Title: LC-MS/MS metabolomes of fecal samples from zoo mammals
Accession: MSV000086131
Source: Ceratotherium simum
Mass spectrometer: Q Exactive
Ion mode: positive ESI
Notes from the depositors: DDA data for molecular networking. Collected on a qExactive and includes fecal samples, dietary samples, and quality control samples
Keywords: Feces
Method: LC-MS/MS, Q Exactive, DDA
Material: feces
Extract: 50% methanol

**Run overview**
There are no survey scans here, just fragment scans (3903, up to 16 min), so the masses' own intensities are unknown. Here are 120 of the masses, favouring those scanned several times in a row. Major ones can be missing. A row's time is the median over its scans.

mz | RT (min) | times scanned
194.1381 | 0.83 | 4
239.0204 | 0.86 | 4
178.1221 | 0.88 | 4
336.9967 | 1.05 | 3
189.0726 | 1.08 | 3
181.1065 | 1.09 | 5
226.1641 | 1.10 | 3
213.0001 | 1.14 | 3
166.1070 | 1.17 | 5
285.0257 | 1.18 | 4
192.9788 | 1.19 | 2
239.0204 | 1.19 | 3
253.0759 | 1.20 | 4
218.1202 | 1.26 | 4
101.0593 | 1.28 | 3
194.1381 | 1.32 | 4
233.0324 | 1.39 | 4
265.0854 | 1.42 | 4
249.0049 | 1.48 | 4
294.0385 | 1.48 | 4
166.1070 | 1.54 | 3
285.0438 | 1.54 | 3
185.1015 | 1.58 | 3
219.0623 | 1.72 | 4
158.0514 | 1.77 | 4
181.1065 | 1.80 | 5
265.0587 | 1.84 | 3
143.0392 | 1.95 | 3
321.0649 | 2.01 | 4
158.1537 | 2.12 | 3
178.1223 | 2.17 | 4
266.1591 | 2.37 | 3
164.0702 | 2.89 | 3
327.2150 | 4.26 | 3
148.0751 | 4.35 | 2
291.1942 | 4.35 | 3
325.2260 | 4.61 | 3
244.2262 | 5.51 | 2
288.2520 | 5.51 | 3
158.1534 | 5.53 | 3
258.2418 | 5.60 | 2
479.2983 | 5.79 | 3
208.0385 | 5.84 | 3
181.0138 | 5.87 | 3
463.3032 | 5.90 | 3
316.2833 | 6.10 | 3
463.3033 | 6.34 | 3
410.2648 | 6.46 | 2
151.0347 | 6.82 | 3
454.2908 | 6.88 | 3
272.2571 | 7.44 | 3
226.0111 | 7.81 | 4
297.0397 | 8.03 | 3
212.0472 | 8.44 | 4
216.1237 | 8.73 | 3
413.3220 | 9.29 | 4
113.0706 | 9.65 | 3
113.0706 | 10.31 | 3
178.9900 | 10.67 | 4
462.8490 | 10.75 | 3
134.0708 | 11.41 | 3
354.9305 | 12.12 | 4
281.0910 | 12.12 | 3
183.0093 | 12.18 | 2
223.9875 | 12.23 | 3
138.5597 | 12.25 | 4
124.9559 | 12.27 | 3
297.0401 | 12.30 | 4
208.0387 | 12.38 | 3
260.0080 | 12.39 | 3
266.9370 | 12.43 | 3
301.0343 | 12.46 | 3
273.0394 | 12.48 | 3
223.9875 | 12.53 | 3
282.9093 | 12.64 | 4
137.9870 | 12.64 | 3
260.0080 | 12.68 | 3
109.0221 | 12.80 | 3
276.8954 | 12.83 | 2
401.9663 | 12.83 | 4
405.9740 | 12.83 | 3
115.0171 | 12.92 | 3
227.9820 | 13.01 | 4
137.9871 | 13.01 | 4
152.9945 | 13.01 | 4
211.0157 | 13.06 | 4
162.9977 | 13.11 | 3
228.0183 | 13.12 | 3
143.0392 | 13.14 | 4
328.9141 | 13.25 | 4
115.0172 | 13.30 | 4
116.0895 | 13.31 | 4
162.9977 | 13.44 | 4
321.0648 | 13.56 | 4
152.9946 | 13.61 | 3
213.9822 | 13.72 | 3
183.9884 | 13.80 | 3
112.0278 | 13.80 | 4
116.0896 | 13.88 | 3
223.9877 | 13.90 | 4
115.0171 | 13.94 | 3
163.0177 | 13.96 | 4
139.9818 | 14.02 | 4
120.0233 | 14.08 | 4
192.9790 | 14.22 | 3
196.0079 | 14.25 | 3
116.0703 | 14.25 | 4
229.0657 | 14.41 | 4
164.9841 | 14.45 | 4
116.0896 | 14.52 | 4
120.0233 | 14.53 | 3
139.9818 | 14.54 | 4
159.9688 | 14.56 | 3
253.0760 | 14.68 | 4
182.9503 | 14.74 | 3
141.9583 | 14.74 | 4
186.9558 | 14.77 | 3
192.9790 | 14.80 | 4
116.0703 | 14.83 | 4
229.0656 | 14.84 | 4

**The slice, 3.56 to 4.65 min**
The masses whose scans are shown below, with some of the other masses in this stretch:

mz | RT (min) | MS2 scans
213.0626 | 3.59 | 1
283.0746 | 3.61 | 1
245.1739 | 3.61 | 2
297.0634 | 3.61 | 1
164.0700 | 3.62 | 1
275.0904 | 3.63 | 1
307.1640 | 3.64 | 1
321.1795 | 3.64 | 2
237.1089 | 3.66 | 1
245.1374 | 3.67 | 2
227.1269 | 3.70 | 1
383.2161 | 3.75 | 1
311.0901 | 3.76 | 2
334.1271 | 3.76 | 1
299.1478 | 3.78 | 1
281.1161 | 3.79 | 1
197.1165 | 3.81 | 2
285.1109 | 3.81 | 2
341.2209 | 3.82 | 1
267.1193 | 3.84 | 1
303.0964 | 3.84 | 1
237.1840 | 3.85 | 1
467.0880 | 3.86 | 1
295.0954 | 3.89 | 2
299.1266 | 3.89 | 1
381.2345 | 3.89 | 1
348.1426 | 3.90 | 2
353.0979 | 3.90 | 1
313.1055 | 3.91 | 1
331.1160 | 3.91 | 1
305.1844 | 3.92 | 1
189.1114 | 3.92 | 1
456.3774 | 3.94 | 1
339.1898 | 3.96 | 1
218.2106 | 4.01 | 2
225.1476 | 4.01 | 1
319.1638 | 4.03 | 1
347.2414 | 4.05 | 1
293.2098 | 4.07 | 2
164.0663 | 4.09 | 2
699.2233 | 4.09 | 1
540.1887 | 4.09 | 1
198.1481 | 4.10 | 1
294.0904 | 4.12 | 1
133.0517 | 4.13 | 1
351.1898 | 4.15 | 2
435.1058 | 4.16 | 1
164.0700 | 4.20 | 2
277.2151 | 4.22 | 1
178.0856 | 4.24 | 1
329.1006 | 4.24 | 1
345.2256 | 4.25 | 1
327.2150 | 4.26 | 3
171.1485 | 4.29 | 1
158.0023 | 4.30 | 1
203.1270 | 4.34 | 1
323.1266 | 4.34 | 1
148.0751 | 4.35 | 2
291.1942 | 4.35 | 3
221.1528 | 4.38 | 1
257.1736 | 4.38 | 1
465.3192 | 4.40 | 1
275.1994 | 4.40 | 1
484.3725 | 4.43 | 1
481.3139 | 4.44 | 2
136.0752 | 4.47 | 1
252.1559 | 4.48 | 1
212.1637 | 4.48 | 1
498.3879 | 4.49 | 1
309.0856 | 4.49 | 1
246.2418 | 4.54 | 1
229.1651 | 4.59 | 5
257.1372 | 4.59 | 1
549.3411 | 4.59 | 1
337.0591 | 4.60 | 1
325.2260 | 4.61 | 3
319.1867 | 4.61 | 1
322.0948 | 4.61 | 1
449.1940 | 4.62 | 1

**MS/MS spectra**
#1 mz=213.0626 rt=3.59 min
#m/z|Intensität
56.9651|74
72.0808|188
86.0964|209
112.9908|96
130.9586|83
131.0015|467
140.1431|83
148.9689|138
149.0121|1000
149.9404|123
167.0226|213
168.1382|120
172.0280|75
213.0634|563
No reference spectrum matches. No confident formula. Neutral losses: C2H6O to 167.0226. Small ions: 72.0808 C4H10N+.

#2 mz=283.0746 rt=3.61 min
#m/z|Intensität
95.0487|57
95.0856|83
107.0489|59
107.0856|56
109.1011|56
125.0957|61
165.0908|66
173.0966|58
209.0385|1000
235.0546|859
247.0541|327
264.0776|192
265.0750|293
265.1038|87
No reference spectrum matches. Formula candidates: C20H11O2+, score 0.25. Neutral losses: 2 H2O to 247.0541. Small ions: 125.0957 C8H13O+, 109.1011 C8H13+, 107.0856 C8H11+, 107.0489 C7H7O+, 95.0856 C7H11+.

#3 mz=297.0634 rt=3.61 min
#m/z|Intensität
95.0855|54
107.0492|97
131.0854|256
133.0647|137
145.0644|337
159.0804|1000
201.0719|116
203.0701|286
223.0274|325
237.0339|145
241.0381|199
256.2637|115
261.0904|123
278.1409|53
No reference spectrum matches. No confident formula. Small ions: 131.0854 C10H11+, 107.0492 C7H7O+, 95.0855 C7H11+.

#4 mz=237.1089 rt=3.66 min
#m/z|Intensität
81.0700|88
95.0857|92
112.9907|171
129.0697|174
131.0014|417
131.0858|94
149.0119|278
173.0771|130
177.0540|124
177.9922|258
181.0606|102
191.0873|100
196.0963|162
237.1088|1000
The ion is C11H18NaO4+. This ion alone may not settle the call.

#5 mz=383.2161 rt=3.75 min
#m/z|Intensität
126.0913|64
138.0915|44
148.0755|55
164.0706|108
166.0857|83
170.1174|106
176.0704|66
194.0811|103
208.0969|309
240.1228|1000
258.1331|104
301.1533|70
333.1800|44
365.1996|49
Best ion formula, uncertain: C19H31N2O6+. Estimated probability 0.68.
Peak assignments:
  126.0913 C7H12NO+
  138.0915 C8H12NO+
  148.0755 C9H10NO+
  164.0706 C9H10NO2+
  166.0857 C9H12NO2+
  170.1174 C9H16NO2+
  176.0704 C10H10NO2+
  194.0811 C10H12NO3+
  208.0969 C11H14NO3+
  240.1228 C12H18NO4+
  258.1331 C12H20NO5+
  333.1800 C18H25N2O4+

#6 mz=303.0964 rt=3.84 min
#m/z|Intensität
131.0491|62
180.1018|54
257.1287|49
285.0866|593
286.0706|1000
Likely formula C15H14N2O5 ([M+H]+, ion C15H15N2O5+). Estimated probability 0.84.
Peak assignments:
  131.0491 C9H7O+
  285.0866 C15H13N2O4+ (H2O lost)
  286.0706 C15H12NO5+ (NH3 lost)

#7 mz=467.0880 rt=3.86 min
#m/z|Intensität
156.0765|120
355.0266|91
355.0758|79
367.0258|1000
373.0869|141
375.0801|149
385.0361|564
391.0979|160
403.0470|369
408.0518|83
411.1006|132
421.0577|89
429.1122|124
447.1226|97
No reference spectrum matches. No confident formula. Small ions: 156.0765 C6H10N3O2+.

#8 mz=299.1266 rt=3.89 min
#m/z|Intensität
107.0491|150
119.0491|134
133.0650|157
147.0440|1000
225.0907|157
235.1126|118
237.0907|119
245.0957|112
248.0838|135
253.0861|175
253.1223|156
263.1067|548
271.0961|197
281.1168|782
[M+H]+ of C18H18O4, probably Enterolactone, O=C1OCC(Cc2cccc(O)c2)C1Cc1cccc(O)c1. Estimated probability 0.72.
Ranked candidates for C18H18O4 [M+H]+:
  Enterolactone, O=C1OCC(Cc2cccc(O)c2)C1Cc1cccc(O)c1: 72%
  not listed: 28%
Peak assignments:
  107.0491 C7H7O+ from *Cc1cccc(O)c1
  119.0491 C8H7O+
  133.0650 C9H9O+
  147.0440 C9H7O2+
  225.0907 C15H13O2+ (C3H6O2 lost)
  235.1126 C17H15O+ (CH2O2 + H2O lost)
  237.0907 C16H13O2+ (C2H6O2 lost)
  245.0957 C18H13O+ (3 H2O lost)
  248.0838 C17H12O2+•
  253.0861 C16H13O3+ (C2H6O lost)
  253.1223 C17H17O2+ (CH2O2 lost)
  263.1067 C18H15O2+ (2 H2O lost)
  271.0961 C16H15O4+ (C2H4 lost)
  281.1168 C18H17O3+ (H2O lost)

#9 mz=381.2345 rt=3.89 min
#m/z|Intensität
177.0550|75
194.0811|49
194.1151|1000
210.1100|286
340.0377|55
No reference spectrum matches. Formula candidates: C18H34N2NaO5+, score 0.10.

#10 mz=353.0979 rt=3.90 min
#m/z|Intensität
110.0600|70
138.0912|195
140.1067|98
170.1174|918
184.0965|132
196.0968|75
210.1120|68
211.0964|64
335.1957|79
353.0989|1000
Best ion formula, uncertain: C18H18NaO6+. A better scan would help confirm this. Much of the strong signal is not assigned to this ion.

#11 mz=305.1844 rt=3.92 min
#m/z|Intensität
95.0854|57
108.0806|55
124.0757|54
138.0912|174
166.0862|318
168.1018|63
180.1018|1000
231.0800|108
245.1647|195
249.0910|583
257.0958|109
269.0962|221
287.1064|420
The ion is C17H25N2O3+. A better scan would help confirm this. Estimated probability 0.96.
Peak assignments:
  95.0854 C7H11+
  108.0806 C7H10N+
  124.0757 C7H10NO+
  138.0912 C8H12NO+
  166.0862 C9H12NO2+
  168.1018 C9H14NO2+
  180.1018 C10H14NO2+
  245.1647 C15H21N2O+ (C2H4O2 lost)

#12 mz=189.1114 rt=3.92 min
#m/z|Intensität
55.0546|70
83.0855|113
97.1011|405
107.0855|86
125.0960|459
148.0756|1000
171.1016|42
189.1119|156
Likely formula C9H16O4 ([M+H]+, ion C9H17O4+).

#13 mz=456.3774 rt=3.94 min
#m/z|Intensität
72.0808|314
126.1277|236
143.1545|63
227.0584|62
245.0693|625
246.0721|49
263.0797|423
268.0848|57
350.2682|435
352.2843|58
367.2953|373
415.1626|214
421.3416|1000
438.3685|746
Best ion formula, uncertain: C25H50N3O4+. Estimated probability 0.80.
Peak assignments:
  72.0808 C4H10N+
  126.1277 C8H16N+
  143.1545 C8H19N2+
  352.2843 C21H38NO3+
  367.2953 C21H39N2O3+ (C4H11NO lost)
  421.3416 C25H45N2O3+ (H2O + NH3 lost)
  438.3685 C25H48N3O3+ (H2O lost)

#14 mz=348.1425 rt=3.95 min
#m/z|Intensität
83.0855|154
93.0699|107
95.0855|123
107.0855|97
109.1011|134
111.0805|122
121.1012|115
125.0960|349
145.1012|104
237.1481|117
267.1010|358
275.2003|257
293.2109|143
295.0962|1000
Likely formula C18H18O6 ([M+NH4]+, ion C18H22NO6+). Estimated probability 0.87.
Peak assignments:
  83.0855 C6H11+
  93.0699 C7H9+
  95.0855 C7H11+
  107.0855 C8H11+
  109.1011 C8H13+
  111.0805 C7H11O+
  121.1012 C9H13+
  125.0960 C8H13O+
  145.1012 C11H13+
  267.1010 C17H15O3+
  295.0962 C18H15O4+ (2 H2O + NH3 lost)

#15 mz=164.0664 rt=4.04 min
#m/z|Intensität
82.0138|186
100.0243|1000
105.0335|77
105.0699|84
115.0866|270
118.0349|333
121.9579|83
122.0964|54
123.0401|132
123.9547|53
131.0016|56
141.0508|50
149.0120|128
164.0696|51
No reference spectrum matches. No confident formula. Small ions: 105.0699 C8H9+.

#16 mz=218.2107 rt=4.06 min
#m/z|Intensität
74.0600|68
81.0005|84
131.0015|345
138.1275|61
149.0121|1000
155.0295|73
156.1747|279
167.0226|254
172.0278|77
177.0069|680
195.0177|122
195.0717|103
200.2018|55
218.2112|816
Likely formula C12H27NO2 ([M+H]+, ion C12H28NO2+). Much of the strong signal is not assigned to this ion.

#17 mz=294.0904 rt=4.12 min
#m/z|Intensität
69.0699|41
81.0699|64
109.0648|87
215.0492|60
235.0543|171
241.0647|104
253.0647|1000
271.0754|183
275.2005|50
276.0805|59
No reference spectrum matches. Formula candidates: C21H12NO+, score 0.68. If right, neutral C21H11NO, [M+H]+. Small ions: 109.0648 C7H9O+, 81.0699 C6H9+.

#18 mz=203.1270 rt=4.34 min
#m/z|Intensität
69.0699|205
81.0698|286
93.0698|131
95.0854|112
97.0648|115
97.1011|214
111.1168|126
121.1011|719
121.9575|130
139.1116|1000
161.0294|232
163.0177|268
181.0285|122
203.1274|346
Likely formula C10H18O4 ([M+H]+, ion C10H19O4+). Estimated probability 0.96. Class: Fatty Acyls.
Ranked candidates for C10H18O4 [M+H]+:
  Sebacic acid, O=C(O)CCCCCCCCC(=O)O: 50%
  not listed: 50%
Peak assignments:
  69.0699 C5H9+
  81.0698 C6H9+
  93.0698 C7H9+
  95.0854 C7H11+
  97.0648 C6H9O+
  97.1011 C7H13+
  111.1168 C8H15+ (C2H4O4 lost)
  121.1011 C9H13+
  139.1116 C9H15O+ (CH2O2 + H2O lost)
  203.1274 precursor

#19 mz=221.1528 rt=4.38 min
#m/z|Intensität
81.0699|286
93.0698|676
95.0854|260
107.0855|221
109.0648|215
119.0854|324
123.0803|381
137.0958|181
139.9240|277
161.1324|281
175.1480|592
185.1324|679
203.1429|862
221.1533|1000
The ion is C14H21O2+. Estimated probability 1.00.
Peak assignments:
  81.0699 C6H9+
  93.0698 C7H9+
  95.0854 C7H11+
  107.0855 C8H11+
  109.0648 C7H9O+
  119.0854 C9H11+
  123.0803 C8H11O+ (C6H10O lost)
  137.0958 C9H13O+ (C5H8O lost)
  161.1324 C12H17+ (C2H4O2 lost)
  175.1480 C13H19+ (CH2O2 lost)
  185.1324 C14H17+ (2 H2O lost)
  203.1429 C14H19O+ (H2O lost)
  221.1533 precursor

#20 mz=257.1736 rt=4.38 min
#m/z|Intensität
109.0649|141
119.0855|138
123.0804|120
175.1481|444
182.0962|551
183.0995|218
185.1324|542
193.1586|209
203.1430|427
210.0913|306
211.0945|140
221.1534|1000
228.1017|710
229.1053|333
Tentatively the lipid FA 14:2;O2 (C14H24O4, [M+H]+). Estimated probability 0.54.
Peak assignments:
  109.0649 C7H9O+
  119.0855 C9H11+
  123.0804 C8H11O+
  175.1481 C13H19+
  185.1324 C14H17+
  193.1586 C13H21O+ (CH2O2 + H2O lost)
  203.1430 C14H19O+ (3 H2O lost)
  221.1534 C14H21O2+ (2 H2O lost)

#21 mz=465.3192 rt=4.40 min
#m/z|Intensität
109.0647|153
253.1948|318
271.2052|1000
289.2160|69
The ion is C27H45O6+. Estimated probability 0.99.
Peak assignments:
  109.0647 C7H9O+
  253.1948 C19H25+
  271.2052 C19H27O+
  289.2160 C19H29O2+

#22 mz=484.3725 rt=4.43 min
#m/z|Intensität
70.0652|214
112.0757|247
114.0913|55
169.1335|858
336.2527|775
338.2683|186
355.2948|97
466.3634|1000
Ion C26H50N3O5+; neutral C26H49N3O5, RDBE 4; structure open.
Peak assignments:
  70.0652 C4H8N+
  112.0757 C6H10NO+
  114.0913 C6H12NO+
  169.1335 C9H17N2O+
  336.2527 C20H34NO3+
  338.2683 C20H36NO3+
  355.2948 C20H39N2O3+
  466.3634 C26H48N3O4+ (H2O lost)

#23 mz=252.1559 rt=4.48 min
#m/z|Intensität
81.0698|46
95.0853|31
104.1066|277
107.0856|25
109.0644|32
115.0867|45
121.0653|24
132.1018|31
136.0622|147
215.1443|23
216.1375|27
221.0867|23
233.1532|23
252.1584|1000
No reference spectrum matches. No confident formula. Small ions: 132.1018 C6H14NO2+, 115.0867 C5H11N2O+, 104.1066 C5H14NO+, 95.0853 C7H11+, 81.0698 C6H9+.

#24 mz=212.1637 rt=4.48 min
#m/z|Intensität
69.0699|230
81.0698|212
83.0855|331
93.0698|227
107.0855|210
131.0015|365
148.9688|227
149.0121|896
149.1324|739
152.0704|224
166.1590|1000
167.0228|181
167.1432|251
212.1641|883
The ion is C12H22NO2+. Estimated probability 0.96.
Peak assignments:
  69.0699 C5H9+
  81.0698 C6H9+
  83.0855 C6H11+
  93.0698 C7H9+
  107.0855 C8H11+
  149.1324 C11H17+ (CH5NO2 lost)
  166.1590 C11H20N+ (CH2O2 lost)
  167.1432 C11H19O+ (CH3NO lost)
  212.1641 precursor

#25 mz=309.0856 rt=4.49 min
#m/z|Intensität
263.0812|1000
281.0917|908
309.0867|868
[M+H]+ of C17H12N2O4, probably Flazin, O=C(O)c1cc2c([nH]c3ccccc32)c(-c2ccc(CO)o2)n1. Estimated probability 0.75.
Ranked candidates for C17H12N2O4 [M+H]+:
  Flazin, O=C(O)c1cc2c([nH]c3ccccc32)c(-c2ccc(CO)o2)n1: 75%
  not listed: 25%
Peak assignments:
  263.0812 C16H11N2O2+ (CH2O2 lost)
  281.0917 C16H13N2O3+ (CO lost)
  309.0867 precursor

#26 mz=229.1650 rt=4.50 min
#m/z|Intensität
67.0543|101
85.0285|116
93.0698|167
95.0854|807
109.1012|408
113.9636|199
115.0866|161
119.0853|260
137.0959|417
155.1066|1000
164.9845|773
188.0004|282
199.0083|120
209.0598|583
The ion is C10H21N4O2+. A better scan would help confirm this. Estimated probability 0.96.
Ranked candidates for C5H10N2O [2M+H]+:
  N-Nitrosopiperidine (NPIP), O=NN1CCCCC1: 15%
  1,3-Dimethyl-2-imidazolidinone, CN1CCN(C)C1=O: 6%
  not listed: 79%
Peak assignments:
  67.0543 C5H7+
  85.0285 C4H5O2+
  93.0698 C7H9+
  95.0854 C7H11+
  109.1012 C8H13+
  115.0866 C5H11N2O+

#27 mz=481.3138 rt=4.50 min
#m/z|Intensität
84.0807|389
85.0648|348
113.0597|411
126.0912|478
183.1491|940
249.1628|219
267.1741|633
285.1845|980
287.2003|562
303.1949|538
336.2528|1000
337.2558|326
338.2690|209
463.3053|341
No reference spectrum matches. No confident formula. Neutral losses: H2O to 463.3053. Small ions: 126.0912 C7H12NO+, 113.0597 C6H9O2+, 85.0648 C5H9O+, 84.0807 C5H10N+.

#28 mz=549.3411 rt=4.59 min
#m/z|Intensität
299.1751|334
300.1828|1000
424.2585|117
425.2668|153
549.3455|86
Likely formula C32H44N4O4 ([M+H]+, ion C32H45N4O4+). Estimated probability 0.88. Class: Tetrapyrroles and derivatives. A better scan would help confirm this.
Peak assignments:
  299.1751 C18H23N2O2+
  300.1828 C18H24N2O2+•
  424.2585 C25H34N3O3+
  549.3455 precursor

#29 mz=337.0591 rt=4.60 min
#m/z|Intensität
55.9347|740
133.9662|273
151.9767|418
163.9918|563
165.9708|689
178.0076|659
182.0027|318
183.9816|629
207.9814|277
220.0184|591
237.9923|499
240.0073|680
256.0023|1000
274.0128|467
Likely iron adduct ion: FeC14H19NO5+. Estimated probability 0.84.

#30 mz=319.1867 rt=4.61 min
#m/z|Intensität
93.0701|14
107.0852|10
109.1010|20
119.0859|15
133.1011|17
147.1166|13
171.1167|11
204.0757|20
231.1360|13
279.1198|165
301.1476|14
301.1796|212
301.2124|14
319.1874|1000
The ion is C17H28NaO4+. This ion alone may not settle the call.

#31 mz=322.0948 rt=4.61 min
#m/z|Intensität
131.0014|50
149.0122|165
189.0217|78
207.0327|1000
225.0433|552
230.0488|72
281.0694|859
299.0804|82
Likely siloxane background ion. Estimated probability 0.95.

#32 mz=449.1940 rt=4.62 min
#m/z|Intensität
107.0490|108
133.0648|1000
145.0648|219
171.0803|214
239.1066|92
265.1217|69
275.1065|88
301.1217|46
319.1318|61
Likely formula C27H28O6 ([M+H]+, ion C27H29O6+). Estimated probability 0.90.
Peak assignments:
  107.0490 C7H7O+
  133.0648 C9H9O+
  145.0648 C10H9O+
  171.0803 C12H11O+
  239.1066 C16H15O2+
  265.1217 C18H17O2+
  275.1065 C19H15O2+
  301.1217 C21H17O2+
  319.1318 C21H19O3+

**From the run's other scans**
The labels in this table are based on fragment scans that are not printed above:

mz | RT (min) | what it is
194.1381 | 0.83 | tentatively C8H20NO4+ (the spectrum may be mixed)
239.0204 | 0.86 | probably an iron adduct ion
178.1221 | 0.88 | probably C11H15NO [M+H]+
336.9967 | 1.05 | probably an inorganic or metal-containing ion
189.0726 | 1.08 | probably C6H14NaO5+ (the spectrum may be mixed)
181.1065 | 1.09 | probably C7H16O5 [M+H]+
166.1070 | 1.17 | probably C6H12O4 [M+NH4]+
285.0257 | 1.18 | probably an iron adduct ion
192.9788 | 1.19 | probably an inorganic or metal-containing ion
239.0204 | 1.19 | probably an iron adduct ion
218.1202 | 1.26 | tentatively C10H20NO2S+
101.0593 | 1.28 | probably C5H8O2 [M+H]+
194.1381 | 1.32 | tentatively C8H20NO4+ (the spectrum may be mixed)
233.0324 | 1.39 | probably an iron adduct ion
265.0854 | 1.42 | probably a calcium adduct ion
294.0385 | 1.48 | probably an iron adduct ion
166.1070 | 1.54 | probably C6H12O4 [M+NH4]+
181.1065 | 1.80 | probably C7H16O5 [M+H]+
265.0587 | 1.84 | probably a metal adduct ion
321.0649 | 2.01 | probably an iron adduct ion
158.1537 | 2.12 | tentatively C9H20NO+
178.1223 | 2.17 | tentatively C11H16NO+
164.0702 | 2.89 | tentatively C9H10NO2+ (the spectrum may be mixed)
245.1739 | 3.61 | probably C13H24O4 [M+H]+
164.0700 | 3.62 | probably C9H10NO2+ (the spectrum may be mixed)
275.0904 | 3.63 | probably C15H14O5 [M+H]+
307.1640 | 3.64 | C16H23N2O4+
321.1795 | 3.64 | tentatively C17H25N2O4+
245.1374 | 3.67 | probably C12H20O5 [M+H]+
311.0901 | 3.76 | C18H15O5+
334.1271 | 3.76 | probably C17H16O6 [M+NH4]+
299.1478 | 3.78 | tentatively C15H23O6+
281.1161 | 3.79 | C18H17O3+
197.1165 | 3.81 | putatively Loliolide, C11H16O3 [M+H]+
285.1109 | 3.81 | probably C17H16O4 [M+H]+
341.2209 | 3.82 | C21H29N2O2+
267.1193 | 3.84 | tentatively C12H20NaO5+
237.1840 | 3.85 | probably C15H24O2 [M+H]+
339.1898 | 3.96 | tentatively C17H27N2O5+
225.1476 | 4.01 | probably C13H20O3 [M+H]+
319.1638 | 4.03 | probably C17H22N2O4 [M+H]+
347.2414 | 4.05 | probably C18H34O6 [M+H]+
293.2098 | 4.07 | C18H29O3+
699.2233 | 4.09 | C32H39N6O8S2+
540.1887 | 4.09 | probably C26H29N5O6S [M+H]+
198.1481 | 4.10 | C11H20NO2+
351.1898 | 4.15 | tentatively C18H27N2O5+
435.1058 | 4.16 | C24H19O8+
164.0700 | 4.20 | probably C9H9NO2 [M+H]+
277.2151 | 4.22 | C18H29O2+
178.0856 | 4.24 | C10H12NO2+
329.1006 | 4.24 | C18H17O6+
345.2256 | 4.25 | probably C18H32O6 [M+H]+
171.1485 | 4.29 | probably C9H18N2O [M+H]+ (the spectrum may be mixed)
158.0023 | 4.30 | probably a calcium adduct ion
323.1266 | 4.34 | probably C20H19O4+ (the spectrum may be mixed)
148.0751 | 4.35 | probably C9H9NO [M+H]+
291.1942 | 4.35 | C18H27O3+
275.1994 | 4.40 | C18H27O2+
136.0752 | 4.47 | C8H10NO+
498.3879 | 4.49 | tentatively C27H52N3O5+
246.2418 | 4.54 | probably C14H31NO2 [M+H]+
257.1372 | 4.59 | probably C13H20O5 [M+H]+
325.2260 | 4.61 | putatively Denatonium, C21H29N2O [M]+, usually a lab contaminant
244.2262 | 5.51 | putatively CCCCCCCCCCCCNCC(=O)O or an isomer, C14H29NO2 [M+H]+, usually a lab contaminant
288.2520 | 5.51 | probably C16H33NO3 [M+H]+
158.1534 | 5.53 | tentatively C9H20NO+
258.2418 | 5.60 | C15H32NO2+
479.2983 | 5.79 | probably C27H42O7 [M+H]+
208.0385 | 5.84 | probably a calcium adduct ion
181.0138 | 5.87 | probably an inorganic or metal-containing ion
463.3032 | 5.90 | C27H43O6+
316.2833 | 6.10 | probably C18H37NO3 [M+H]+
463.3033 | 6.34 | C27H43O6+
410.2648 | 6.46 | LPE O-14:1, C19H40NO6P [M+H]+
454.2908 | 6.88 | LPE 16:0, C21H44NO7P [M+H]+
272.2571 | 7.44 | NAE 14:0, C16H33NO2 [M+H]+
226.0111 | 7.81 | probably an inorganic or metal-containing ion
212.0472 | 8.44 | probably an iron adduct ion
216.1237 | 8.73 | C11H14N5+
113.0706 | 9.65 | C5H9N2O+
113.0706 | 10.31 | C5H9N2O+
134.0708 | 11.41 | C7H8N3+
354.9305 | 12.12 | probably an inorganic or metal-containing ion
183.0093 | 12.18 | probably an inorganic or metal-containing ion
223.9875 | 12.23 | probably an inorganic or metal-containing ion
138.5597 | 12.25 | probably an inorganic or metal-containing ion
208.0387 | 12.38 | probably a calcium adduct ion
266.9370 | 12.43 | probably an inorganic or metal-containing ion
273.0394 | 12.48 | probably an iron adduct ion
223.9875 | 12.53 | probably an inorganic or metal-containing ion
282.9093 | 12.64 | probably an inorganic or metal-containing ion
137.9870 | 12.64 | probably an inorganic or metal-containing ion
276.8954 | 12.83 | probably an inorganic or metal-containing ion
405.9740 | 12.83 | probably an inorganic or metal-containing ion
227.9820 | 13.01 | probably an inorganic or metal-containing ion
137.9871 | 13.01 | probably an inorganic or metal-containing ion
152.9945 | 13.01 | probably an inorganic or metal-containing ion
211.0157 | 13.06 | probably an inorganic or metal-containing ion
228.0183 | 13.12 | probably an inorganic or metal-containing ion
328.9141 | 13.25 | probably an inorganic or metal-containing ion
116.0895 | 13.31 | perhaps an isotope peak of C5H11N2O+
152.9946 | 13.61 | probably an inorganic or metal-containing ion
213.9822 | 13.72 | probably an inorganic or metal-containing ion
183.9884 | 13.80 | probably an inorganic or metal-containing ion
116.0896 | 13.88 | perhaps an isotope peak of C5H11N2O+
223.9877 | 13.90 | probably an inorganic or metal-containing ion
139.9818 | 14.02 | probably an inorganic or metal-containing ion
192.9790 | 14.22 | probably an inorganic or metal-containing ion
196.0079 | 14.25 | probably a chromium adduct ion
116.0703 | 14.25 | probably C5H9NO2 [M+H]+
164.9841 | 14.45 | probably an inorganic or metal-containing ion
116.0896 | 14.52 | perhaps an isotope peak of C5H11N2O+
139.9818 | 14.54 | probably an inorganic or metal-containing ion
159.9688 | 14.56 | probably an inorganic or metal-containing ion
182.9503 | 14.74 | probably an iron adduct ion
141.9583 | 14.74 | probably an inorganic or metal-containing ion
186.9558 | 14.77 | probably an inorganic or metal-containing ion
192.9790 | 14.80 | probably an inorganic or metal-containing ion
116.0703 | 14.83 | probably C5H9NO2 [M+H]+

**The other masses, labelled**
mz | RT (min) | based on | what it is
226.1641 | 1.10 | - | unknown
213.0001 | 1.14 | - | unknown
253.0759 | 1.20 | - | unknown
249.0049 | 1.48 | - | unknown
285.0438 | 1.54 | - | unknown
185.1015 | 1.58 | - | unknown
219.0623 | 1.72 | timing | probably [M+K]+ of the molecule that gives 181.1065 (C7H16O5)
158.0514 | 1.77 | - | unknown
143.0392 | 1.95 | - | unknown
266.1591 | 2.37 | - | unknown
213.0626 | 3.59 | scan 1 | unknown
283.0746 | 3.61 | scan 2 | unknown
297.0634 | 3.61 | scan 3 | unknown
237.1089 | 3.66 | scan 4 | probably C11H18NaO4+
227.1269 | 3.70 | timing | probably [M+H-H2O]+ of the molecule that gives 245.1374 (C12H20O5)
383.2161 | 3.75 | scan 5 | tentatively C19H31N2O6+
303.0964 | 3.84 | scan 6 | probably C15H14N2O5 [M+H]+
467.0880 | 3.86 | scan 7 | unknown
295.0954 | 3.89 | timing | probably [M+H-2H2O]+ of the molecule that gives 348.1426 (C18H18O6)
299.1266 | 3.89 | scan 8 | likely Enterolactone, C18H18O4 [M+H]+
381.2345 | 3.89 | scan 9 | unknown
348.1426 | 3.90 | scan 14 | probably C18H18O6 [M+NH4]+
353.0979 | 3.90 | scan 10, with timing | probably [M+Na]+ of the molecule that gives 348.1426 (C18H18O6)
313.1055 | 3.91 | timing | probably [M+H-H2O]+ of the molecule that gives 348.1426 (C18H18O6)
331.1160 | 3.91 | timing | probably [M+H]+ of the molecule that gives 348.1426 (C18H18O6)
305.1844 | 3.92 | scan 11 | probably C17H25N2O3+
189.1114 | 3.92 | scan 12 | probably C9H16O4 [M+H]+
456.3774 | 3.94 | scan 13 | tentatively C25H50N3O4+
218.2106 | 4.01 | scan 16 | probably C12H27NO2 [M+H]+ (the spectrum may be mixed)
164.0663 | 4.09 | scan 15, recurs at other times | unknown (perhaps background, or a peak's tail)
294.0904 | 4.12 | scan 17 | unknown
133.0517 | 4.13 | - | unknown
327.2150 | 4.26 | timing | probably [M+H-H2O]+ of the molecule that gives 345.2256 (C18H32O6)
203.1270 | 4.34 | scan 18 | probably C10H18O4 [M+H]+
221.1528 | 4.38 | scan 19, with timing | probably [M+H-2H2O]+ of the molecule that gives 257.1736 (tentatively FA 14:2;O2)
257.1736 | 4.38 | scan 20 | tentatively FA 14:2;O2, C14H24O4 [M+H]+
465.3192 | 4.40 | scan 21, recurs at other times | C27H45O6+ (perhaps background, or a peak's tail)
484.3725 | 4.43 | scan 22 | C26H50N3O5+
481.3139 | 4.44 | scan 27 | unknown
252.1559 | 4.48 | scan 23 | unknown
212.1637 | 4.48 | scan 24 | C12H22NO2+
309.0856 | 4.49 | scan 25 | likely Flazin, C17H12N2O4 [M+H]+
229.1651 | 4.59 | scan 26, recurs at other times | probably C10H21N4O2+ (perhaps background, or a peak's tail)
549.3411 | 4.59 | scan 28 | probably C32H44N4O4 [M+H]+
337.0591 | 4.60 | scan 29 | probably an iron adduct ion
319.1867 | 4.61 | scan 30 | probably C17H28NaO4+
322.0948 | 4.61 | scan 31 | probably a siloxane background ion
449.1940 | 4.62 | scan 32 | probably C27H28O6 [M+H]+
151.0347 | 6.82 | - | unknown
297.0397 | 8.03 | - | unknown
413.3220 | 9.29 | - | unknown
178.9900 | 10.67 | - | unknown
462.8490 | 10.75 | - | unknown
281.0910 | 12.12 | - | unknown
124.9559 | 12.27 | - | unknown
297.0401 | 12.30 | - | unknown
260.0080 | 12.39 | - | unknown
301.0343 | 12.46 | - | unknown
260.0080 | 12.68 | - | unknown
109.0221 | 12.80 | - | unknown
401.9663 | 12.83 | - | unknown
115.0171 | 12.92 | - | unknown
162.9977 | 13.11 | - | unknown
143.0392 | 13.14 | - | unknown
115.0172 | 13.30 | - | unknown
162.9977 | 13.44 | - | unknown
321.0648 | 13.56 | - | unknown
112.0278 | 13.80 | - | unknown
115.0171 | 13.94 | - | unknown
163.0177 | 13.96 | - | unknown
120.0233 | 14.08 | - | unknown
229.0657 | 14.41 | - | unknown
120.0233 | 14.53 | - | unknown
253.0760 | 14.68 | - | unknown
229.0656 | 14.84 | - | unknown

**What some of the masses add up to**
- At 1.80 min, 2 masses probably come from one molecule, C7H16O5: 181.1065 [M+H]+ and 219.0623 [M+K]+.
- At 3.67 min, 2 masses probably come from one molecule, C12H20O5: 245.1374 [M+H]+ and 227.1269 [M+H-H2O]+.
- At 3.90 min, 5 masses probably come from one molecule, C18H18O6: 348.1426 [M+NH4]+, 331.1160 [M+H]+, 353.0979 [M+Na]+, 313.1055 [M+H-H2O]+ and 295.0954 [M+H-2H2O]+.
- At 4.25 min, 2 masses probably come from one molecule, C18H32O6: 345.2256 [M+H]+ and 327.2150 [M+H-H2O]+.
- At 4.38 min, 2 masses probably come from one molecule, tentatively FA 14:2;O2 (C14H24O4): 257.1736 [M+H]+ and 221.1528 [M+H-2H2O]+.